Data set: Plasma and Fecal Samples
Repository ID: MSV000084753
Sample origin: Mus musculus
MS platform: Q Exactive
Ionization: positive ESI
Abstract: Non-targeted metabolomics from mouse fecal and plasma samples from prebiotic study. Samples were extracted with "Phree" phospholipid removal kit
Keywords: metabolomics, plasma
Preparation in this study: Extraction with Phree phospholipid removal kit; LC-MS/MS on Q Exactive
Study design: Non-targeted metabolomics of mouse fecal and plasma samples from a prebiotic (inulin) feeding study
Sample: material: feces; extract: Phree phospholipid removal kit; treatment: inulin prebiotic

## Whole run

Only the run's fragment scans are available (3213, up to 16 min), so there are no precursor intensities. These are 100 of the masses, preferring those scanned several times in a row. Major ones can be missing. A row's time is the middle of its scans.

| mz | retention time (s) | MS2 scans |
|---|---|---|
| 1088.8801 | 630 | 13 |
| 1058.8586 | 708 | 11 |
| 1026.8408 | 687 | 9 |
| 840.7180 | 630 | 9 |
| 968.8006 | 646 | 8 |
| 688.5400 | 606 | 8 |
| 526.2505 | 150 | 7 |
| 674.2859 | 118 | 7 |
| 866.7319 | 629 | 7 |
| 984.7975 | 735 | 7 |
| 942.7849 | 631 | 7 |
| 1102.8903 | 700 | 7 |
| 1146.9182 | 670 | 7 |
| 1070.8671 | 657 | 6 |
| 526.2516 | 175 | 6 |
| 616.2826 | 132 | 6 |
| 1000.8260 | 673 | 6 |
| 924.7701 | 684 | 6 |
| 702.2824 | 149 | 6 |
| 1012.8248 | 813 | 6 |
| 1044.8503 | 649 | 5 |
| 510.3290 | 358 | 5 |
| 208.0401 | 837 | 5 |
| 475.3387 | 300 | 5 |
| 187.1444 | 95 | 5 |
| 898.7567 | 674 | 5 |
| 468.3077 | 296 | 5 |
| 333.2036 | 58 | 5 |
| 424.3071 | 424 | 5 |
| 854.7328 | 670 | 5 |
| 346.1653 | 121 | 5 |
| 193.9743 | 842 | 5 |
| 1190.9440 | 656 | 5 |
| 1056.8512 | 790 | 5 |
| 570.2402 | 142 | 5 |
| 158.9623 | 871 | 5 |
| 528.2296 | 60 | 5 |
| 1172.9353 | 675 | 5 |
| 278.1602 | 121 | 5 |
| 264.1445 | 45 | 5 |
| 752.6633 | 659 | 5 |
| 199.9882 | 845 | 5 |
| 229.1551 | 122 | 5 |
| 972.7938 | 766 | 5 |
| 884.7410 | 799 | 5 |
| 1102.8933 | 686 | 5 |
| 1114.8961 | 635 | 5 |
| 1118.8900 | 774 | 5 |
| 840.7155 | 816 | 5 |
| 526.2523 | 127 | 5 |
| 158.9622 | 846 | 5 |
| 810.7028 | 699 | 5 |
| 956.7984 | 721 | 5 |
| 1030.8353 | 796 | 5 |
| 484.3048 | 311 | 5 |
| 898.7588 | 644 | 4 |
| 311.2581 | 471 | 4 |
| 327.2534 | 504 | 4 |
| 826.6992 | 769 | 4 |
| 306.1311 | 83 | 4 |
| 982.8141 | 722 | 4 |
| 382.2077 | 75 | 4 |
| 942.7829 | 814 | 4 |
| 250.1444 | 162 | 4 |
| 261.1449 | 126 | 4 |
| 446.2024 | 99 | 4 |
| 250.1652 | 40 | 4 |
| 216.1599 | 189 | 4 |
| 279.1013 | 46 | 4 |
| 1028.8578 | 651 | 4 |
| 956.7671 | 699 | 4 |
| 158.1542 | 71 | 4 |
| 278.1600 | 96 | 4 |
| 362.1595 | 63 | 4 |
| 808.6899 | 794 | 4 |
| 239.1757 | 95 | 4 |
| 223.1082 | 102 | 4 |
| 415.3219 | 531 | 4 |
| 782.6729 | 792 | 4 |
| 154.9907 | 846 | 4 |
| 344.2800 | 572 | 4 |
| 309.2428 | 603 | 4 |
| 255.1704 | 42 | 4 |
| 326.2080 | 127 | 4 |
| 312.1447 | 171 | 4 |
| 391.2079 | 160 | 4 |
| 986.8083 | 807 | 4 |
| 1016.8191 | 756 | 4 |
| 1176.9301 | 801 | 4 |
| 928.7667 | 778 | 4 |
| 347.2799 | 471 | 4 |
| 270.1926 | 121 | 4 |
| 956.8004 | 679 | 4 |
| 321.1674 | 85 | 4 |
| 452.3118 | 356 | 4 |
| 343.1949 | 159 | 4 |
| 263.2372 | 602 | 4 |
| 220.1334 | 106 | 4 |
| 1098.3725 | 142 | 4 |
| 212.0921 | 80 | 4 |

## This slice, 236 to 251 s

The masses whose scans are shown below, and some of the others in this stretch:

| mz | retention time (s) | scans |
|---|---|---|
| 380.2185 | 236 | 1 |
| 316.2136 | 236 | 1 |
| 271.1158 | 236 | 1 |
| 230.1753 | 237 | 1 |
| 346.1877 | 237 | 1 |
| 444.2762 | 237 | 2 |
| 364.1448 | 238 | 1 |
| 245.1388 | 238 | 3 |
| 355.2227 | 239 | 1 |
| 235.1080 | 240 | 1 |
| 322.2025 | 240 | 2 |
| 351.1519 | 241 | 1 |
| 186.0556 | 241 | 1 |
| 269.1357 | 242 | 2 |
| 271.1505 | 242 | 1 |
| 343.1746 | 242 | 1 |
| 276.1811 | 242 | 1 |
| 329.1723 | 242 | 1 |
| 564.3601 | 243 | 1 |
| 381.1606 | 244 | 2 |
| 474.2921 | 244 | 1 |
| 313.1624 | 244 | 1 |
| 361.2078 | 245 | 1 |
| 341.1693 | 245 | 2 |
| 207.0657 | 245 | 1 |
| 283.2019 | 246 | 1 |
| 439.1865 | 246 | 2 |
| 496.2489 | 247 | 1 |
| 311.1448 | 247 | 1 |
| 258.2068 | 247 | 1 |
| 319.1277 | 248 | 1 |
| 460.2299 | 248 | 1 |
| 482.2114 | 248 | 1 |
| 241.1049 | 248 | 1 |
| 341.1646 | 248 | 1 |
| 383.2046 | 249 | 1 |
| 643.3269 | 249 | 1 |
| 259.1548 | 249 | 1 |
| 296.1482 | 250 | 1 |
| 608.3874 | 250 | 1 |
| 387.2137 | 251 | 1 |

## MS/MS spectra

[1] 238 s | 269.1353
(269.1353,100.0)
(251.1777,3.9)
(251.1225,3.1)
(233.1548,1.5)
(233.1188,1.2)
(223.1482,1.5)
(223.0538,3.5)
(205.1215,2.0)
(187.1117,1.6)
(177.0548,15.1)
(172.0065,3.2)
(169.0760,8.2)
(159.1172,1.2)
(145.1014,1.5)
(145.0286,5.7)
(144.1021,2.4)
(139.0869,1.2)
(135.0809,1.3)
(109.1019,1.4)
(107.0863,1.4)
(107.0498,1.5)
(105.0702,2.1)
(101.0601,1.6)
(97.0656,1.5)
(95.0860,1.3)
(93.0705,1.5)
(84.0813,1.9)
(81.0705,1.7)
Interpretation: Low-mass fragments fit 159.1172 C12H15+, 145.1014 C11H13+, 109.1019 C8H13+, 107.0863 C8H11+, 105.0702 C8H9+, 101.0601 C5H9O2+, 97.0656 C6H9O+, 95.0860 C7H11+, 93.0705 C7H9+, 81.0705 C6H9+.

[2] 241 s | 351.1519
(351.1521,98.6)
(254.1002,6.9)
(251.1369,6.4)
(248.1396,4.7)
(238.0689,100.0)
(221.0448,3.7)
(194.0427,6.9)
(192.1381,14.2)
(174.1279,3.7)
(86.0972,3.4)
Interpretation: C15H24N2NaO6+; most likely C15H24N2O6 as [M+Na]+. No structure assigned. A better scan would help confirm this. Estimated probability 0.74.
Fragment ions:
- 192.1381 C12H18NO+
- 194.0427 C7H9NNaO4+
- 238.0689 C9H13NNaO5+
- 251.1369 C11H20N2NaO3+
- 254.1002 C10H17NNaO5+ (C5H7NO lost)
- 351.1521 C15H24N2NaO6+ (precursor)

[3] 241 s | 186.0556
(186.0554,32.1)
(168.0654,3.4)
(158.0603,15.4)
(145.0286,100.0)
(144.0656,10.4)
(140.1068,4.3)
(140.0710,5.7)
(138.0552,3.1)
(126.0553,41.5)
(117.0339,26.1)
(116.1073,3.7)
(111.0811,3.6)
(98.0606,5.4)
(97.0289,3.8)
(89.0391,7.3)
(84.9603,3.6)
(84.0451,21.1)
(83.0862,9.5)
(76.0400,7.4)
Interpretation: Ion formula C11H8NO2+; adduct and structure open. Estimated probability 0.97.
Fragment ions:
- 89.0391 C7H5+ (C4H3NO2 lost)
- 117.0339 C8H5O+ (C3H3NO lost)
- 145.0286 C9H5O2+ (C2H3N lost)
- 158.0603 C10H8NO+ (CO lost)
- 186.0554 C11H8NO2+ (precursor)

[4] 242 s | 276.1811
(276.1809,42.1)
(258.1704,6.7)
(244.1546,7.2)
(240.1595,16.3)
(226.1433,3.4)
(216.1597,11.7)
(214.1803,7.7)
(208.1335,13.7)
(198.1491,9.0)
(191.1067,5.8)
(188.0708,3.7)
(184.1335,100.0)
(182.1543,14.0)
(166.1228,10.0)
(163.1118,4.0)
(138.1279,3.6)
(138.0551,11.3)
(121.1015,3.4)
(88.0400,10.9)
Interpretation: C13H26NO5+; most likely C13H25NO5 as [M+H]+. No structure assigned. Estimated probability 0.93.
Fragment ions:
- 88.0400 C3H6NO2+
- 138.0551 C7H8NO2+
- 166.1228 C10H16NO+
- 182.1543 C11H20NO+ (C2H6O4 lost)
- 184.1335 C10H18NO2+ (C3H8O3 lost)
- 191.1067 C12H15O2+
- 198.1491 C11H20NO2+ (C2H6O3 lost)
- 208.1335 C12H18NO2+
- 214.1803 C12H24NO2+ (CH2O3 lost)
- 216.1597 C11H22NO3+ (C2H4O2 lost)
- 240.1595 C13H22NO3+ (2 H2O lost)
- 244.1546 C12H22NO4+ (CH4O lost)
- 258.1704 C13H24NO4+ (H2O lost)
- 276.1809 C13H26NO5+ (precursor)

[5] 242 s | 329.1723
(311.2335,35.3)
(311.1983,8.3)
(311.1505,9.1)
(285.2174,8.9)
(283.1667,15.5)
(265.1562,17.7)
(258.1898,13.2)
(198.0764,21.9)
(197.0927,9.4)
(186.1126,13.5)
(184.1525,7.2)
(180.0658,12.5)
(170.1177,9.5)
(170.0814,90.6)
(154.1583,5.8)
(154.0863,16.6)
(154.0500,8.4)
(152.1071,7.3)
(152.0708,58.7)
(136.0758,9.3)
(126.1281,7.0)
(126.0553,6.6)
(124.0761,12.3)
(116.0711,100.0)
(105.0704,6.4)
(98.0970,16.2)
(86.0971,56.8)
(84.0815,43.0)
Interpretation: C15H25N2O6+; most likely C15H24N2O6 as [M+H]+. No structure assigned. Estimated probability 0.92.
Fragment ions:
- 84.0815 C5H10N+
- 86.0971 C5H12N+
- 98.0970 C6H12N+
- 105.0704 C8H9+
- 116.0711 C5H10NO2+
- 124.0761 C7H10NO+
- 126.0553 C6H8NO2+
- 126.1281 C8H16N+
- 136.0758 C8H10NO+
- 152.0708 C8H10NO2+
- 152.1071 C9H14NO+
- 154.0500 C7H8NO3+
- 154.0863 C8H12NO2+
- 170.0814 C8H12NO3+
- 170.1177 C9H16NO2+
- 180.0658 C9H10NO3+
- 186.1126 C9H16NO3+
- 197.0927 C9H13N2O3+
- 198.0764 C9H12NO4+
- 265.1562 C14H21N2O3+ (CH2O2 + H2O lost)
- 283.1667 C14H23N2O4+ (CH2O2 lost)

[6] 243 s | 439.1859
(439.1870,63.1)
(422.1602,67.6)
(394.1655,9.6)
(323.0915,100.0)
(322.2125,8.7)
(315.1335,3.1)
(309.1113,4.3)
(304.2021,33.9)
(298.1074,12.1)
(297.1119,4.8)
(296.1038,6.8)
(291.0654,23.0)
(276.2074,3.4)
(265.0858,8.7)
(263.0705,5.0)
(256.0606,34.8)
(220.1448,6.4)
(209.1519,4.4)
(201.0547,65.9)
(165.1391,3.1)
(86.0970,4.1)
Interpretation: Ion formula C24H27N2O6+; adduct and structure open. Estimated probability 0.97.
Fragment ions:
- 86.0970 C5H12N+
- 201.0547 C12H9O3+
- 256.0606 C14H10NO4+
- 263.0705 C17H11O3+
- 265.0858 C17H13O3+
- 291.0654 C18H11O4+
- 297.1119 C18H17O4+
- 298.1074 C17H16NO4+
- 309.1113 C19H17O4+
- 323.0915 C19H15O5+
- 394.1655 C23H24NO5+ (CH3NO lost)
- 422.1602 C24H24NO6+ (NH3 lost)
- 439.1870 C24H27N2O6+ (precursor)

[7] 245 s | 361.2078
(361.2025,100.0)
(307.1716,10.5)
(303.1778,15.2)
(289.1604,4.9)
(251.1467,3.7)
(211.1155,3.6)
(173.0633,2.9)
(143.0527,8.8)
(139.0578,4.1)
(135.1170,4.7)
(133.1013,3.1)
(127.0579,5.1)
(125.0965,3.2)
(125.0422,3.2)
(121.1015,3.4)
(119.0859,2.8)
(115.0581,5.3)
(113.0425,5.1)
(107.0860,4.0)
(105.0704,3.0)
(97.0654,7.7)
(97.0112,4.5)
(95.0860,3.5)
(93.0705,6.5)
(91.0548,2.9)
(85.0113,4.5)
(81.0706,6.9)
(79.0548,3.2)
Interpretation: Low-mass fragments fit 135.1170 C10H15+, 133.1013 C10H13+, 125.0965 C8H13O+, 121.1015 C9H13+, 119.0859 C9H11+, 107.0860 C8H11+, 105.0704 C8H9+, 97.0654 C6H9O+, 95.0860 C7H11+, 93.0705 C7H9+, 91.0548 C7H7+, 81.0706 C6H9+, 79.0548 C6H7+. Possible markers: 91.0548 (benzyl or tropylium).

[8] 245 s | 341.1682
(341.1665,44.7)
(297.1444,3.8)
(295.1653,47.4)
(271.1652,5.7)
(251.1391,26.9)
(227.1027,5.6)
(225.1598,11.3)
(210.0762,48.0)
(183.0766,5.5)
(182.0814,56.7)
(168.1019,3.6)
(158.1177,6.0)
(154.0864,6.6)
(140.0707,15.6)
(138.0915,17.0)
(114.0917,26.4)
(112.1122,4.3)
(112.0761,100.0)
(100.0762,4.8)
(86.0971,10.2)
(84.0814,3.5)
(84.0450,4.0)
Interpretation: Low-mass fragments fit 114.0917 C6H12NO+, 112.0761 C6H10NO+, 86.0971 C5H12N+.

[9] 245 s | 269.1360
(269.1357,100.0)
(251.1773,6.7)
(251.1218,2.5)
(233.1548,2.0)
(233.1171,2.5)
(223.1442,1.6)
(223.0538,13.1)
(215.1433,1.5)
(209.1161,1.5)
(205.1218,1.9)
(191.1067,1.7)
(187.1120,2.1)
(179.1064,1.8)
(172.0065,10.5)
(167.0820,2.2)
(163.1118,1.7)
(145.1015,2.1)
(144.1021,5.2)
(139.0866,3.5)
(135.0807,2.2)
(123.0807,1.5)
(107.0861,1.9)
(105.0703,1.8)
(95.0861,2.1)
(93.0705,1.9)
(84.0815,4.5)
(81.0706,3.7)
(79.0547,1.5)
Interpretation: Mass differences fit C2H4O2 to 209.1161. Low-mass fragments fit 145.1015 C11H13+, 107.0861 C8H11+, 105.0703 C8H9+, 95.0861 C7H11+, 93.0705 C7H9+, 84.0815 C5H10N+, 81.0706 C6H9+, 79.0547 C6H7+. Possible markers: 84.0815 (lysine or pipecolate immonium).

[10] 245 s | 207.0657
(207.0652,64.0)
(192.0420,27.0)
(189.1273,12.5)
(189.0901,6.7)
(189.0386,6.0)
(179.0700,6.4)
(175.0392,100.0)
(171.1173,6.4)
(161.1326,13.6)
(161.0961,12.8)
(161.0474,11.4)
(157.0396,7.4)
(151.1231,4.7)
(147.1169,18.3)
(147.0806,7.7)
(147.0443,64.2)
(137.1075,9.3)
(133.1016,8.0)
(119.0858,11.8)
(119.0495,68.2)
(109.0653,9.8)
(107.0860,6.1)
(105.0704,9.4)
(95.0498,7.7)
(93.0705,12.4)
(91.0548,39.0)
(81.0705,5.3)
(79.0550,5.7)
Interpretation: Ion formula C11H11O4+; adduct and structure open. Estimated probability 1.00. Class: Cinnamic acids and derivatives.
Fragment ions:
- 79.0550 C6H7+
- 91.0548 C7H7+
- 93.0705 C7H9+
- 95.0498 C6H7O+
- 105.0704 C8H9+
- 107.0860 C8H11+ (C3O4 lost)
- 109.0653 C7H9O+ (C4H2O3 lost)
- 119.0495 C8H7O+ (C3H4O3 lost)
- 119.0858 C9H11+ (C2O4 lost)
- 147.0443 C9H7O2+ (C2H4O2 lost)
- 175.0392 C10H7O3+ (CH4O lost)
- 179.0700 C10H11O3+ (CO lost)
- 192.0420 C10H8O4+•
- 207.0652 C11H11O4+ (precursor)

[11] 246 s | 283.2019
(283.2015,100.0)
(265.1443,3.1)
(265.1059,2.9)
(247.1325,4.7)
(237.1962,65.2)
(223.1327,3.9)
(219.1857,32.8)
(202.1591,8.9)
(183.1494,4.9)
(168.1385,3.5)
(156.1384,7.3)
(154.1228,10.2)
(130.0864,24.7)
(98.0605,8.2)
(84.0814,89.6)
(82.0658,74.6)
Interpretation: Ion formula C15H27N2O3+; adduct and structure open. Estimated probability 0.96. Class: Carboxylic acids and derivatives.
Fragment ions:
- 82.0658 C5H8N+
- 84.0814 C5H10N+
- 98.0605 C5H8NO+
- 130.0864 C6H12NO2+
- 154.1228 C9H16NO+
- 156.1384 C9H18NO+
- 183.1494 C10H19N2O+
- 202.1591 C14H20N+
- 219.1857 C14H23N2+ (CH2O2 + H2O lost)
- 223.1327 C13H19O3+ (C2H8N2 lost)
- 237.1962 C14H25N2O+ (CH2O2 lost)
- 283.2015 C15H27N2O3+ (precursor)

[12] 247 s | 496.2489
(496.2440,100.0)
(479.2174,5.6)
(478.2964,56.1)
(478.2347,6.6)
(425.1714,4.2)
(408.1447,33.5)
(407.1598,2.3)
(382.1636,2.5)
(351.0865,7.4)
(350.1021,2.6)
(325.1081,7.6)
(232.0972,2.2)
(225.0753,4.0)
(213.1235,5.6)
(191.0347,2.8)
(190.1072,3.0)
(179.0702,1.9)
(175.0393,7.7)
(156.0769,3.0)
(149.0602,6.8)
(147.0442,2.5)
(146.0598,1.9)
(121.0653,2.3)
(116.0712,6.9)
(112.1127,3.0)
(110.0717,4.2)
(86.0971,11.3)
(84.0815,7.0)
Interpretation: Low-mass fragments fit 156.0769 C6H10N3O2+, 116.0712 C5H10NO2+, 112.1127 C7H14N+, 86.0971 C5H12N+, 84.0815 C5H10N+. Possible markers: 86.0971 (leucine or isoleucine immonium).

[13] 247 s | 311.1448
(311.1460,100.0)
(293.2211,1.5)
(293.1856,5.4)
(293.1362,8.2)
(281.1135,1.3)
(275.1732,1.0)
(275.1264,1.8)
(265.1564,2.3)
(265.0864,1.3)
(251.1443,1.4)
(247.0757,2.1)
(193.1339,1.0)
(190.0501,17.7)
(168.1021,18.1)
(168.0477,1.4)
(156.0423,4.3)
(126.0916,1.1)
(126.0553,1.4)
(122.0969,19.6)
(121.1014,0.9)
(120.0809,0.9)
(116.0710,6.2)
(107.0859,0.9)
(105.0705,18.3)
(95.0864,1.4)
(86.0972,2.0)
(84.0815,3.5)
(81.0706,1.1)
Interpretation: Formula only (level 4): C11H22N2O8, [M+H]+.
Fragment ions:
- 81.0706 C6H9+
- 84.0815 C5H10N+
- 86.0972 C5H12N+
- 95.0864 C7H11+
- 105.0705 C8H9+
- 107.0859 C8H11+
- 116.0710 C5H10NO2+
- 120.0809 C8H10N+
- 121.1014 C9H13+
- 122.0969 C8H12N+
- 126.0553 C6H8NO2+
- 126.0916 C7H12NO+
- 156.0423 C7H8O4+•
- 168.1021 C9H14NO2+
- 293.1362 C11H21N2O7+ (H2O lost)
- 311.1460 C11H23N2O8+ (precursor)

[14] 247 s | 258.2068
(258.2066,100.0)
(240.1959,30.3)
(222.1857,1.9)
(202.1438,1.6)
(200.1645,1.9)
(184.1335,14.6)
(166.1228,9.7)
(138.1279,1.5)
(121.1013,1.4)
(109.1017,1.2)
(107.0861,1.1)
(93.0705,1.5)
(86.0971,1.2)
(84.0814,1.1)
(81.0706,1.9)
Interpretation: C14H28NO3+; most likely C14H27NO3 as [M+H]+. No structure assigned. Estimated probability 0.96.
Fragment ions:
- 81.0706 C6H9+
- 86.0971 C5H12N+
- 93.0705 C7H9+
- 121.1013 C9H13+
- 138.1279 C9H16N+
- 184.1335 C10H18NO2+ (C4H10O lost)
- 200.1645 C11H22NO2+ (C3H6O lost)
- 202.1438 C10H20NO3+ (C4H8 lost)
- 222.1857 C14H24NO+ (2 H2O lost)
- 240.1959 C14H26NO2+ (H2O lost)
- 258.2066 C14H28NO3+ (precursor)

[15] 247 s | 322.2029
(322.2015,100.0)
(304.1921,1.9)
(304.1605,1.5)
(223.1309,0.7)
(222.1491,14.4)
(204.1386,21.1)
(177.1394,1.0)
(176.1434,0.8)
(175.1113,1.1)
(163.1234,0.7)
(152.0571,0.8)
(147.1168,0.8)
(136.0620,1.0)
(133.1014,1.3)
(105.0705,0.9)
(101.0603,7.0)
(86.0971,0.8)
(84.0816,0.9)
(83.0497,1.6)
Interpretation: Best ion formula, uncertain: C18H28NO4+. A better scan would help confirm this. Estimated probability 0.64.
Fragment ions:
- 83.0497 C5H7O+
- 84.0816 C5H10N+
- 101.0603 C5H9O2+
- 105.0705 C8H9+
- 133.1014 C10H13+
- 147.1168 C11H15+
- 175.1113 C12H15O+
- 204.1386 C13H18NO+
- 222.1491 C13H20NO2+
- 304.1921 C18H26NO3+ (H2O lost)
- 322.2015 C18H28NO4+ (precursor)

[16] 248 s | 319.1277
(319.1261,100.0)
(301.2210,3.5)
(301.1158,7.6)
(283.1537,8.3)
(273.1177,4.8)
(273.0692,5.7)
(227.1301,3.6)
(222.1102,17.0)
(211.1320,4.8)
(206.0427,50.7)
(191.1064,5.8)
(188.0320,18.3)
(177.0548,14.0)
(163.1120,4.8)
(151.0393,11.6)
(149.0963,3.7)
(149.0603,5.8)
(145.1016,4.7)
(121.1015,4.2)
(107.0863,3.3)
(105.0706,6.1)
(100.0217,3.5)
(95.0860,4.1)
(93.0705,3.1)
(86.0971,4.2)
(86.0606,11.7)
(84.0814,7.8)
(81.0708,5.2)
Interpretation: Low-mass fragments fit 145.1016 C11H13+, 121.1015 C9H13+, 107.0863 C8H11+, 105.0706 C8H9+, 95.0860 C7H11+, 93.0705 C7H9+, 86.0971 C5H12N+, 86.0606 C4H8NO+, 84.0814 C5H10N+, 81.0708 C6H9+. Possible markers: 84.0814 (lysine or pipecolate immonium).

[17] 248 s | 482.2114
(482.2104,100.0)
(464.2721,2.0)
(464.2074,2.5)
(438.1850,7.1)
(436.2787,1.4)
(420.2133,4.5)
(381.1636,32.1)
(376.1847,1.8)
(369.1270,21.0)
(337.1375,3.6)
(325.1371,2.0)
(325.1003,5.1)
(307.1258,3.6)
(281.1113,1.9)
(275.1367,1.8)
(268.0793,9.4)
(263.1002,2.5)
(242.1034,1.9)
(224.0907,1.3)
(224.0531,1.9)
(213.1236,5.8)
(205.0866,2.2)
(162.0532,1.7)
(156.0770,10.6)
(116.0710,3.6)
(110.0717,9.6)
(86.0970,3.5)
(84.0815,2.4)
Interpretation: Best ion formula, uncertain: C20H33N3NaO9+. Estimated probability 0.57.
Fragment ions:
- 84.0815 C5H10N+
- 86.0970 C5H12N+
- 110.0717 C5H8N3+
- 116.0710 C5H10NO2+
- 156.0770 C6H10N3O2+
- 162.0532 C7H9NNaO2+
- 205.0866 C12H13O3+
- 213.1236 C10H17N2O3+
- 224.0531 C8H11NNaO5+
- 224.0907 C9H15NNaO4+
- 242.1034 C11H16NO5+
- 263.1002 C11H16N2NaO4+
- 275.1367 C13H20N2NaO3+
- 281.1113 C11H18N2NaO5+
- 307.1258 C13H20N2NaO5+
- 325.1003 C12H18N2NaO7+
- 325.1371 C13H22N2NaO6+
- 337.1375 C14H22N2NaO6+
- 369.1270 C14H22N2NaO8+
- 376.1847 C17H27N3NaO5+
- 381.1636 C16H26N2NaO7+
- 420.2133 C19H31N3NaO6+ (CH2O3 lost)
- 438.1850 C18H29N3NaO8+ (C2H4O lost)
- 482.2104 C20H33N3NaO9+ (precursor)

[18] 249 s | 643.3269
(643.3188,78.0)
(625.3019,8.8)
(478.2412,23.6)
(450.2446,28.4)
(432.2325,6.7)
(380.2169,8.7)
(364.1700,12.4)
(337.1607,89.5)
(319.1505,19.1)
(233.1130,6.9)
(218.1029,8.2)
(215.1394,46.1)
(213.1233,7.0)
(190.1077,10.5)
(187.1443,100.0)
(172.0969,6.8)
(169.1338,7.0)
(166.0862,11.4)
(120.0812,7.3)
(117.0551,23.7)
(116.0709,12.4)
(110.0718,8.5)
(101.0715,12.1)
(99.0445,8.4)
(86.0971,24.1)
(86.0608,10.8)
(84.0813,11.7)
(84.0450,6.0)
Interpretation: Low-mass fragments fit 120.0812 C8H10N+, 117.0551 C5H9O3+, 116.0709 C5H10NO2+, 101.0715 C4H9N2O+, 99.0445 C5H7O2+, 86.0971 C5H12N+, 86.0608 C4H8NO+, 84.0813 C5H10N+, 84.0450 C4H6NO+. Possible markers: 86.0971 (leucine or isoleucine immonium).

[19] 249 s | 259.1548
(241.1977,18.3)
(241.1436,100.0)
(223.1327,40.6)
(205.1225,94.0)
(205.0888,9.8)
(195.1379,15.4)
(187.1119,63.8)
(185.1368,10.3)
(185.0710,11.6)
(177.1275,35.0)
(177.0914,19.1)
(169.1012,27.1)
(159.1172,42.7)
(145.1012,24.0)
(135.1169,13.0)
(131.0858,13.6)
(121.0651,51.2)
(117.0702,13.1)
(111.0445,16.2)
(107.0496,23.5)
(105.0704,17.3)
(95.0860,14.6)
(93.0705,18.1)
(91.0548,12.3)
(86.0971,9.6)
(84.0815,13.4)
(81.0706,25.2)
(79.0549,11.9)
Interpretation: Mass differences fit H2O to 241.1436, 3 H2O to 205.1225, CH2O2 + H2O to 195.1379. Low-mass fragments fit 135.1169 C10H15+, 111.0445 C6H7O2+, 95.0860 C7H11+, 93.0705 C7H9+, 86.0971 C5H12N+, 84.0815 C5H10N+, 81.0706 C6H9+, 79.0549 C6H7+.

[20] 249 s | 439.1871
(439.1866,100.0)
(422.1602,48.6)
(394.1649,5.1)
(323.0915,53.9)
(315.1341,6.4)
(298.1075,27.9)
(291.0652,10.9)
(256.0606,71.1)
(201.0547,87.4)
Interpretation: C24H27N2O6+; most likely C24H26N2O6 as [M+H]+. No structure assigned. Estimated probability 0.85.
Fragment ions:
- 201.0547 C12H9O3+
- 256.0606 C14H10NO4+
- 291.0652 C18H11O4+
- 298.1075 C17H16NO4+
- 315.1341 C17H19N2O4+
- 323.0915 C19H15O5+
- 394.1649 C23H24NO5+ (CH3NO lost)
- 422.1602 C24H24NO6+ (NH3 lost)
- 439.1866 C24H27N2O6+ (precursor)

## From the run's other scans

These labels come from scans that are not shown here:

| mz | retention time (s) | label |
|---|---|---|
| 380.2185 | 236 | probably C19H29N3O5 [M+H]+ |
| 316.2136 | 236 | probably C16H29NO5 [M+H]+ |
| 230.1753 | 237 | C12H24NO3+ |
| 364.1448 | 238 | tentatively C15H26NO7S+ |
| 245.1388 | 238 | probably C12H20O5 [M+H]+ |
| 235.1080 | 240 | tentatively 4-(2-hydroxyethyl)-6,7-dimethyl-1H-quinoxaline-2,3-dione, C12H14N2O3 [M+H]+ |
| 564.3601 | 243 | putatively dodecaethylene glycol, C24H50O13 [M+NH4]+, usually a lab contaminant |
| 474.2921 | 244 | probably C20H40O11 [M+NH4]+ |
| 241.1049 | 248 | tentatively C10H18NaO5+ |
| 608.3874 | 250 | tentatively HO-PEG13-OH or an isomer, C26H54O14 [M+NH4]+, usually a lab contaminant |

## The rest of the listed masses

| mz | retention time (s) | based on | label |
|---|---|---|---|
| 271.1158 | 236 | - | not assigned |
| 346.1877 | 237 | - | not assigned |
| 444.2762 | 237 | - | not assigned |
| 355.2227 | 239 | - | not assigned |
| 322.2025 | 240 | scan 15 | tentatively C18H28NO4+ |
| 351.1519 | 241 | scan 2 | probably C15H24N2O6 [M+Na]+ |
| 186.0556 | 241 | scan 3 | C11H8NO2+ |
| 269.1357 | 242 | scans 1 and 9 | not assigned |
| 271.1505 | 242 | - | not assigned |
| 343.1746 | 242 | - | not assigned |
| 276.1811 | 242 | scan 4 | probably C13H25NO5 [M+H]+ |
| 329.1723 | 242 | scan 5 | probably C15H24N2O6 [M+H]+ |
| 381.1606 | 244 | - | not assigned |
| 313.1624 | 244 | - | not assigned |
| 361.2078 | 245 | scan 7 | not assigned |
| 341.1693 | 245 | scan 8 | not assigned |
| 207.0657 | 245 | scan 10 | C11H11O4+ |
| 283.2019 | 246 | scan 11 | C15H27N2O3+ |
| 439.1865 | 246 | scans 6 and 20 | probably C24H26N2O6 [M+H]+ |
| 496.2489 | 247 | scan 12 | not assigned |
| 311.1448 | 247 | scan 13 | probably C11H22N2O8 [M+H]+ |
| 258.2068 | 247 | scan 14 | probably C14H27NO3 [M+H]+ |
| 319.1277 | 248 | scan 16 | not assigned |
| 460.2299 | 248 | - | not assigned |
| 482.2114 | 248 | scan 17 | tentatively C20H33N3NaO9+ |
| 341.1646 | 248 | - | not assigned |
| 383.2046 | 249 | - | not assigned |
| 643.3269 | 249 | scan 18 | not assigned |
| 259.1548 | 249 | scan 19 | not assigned |
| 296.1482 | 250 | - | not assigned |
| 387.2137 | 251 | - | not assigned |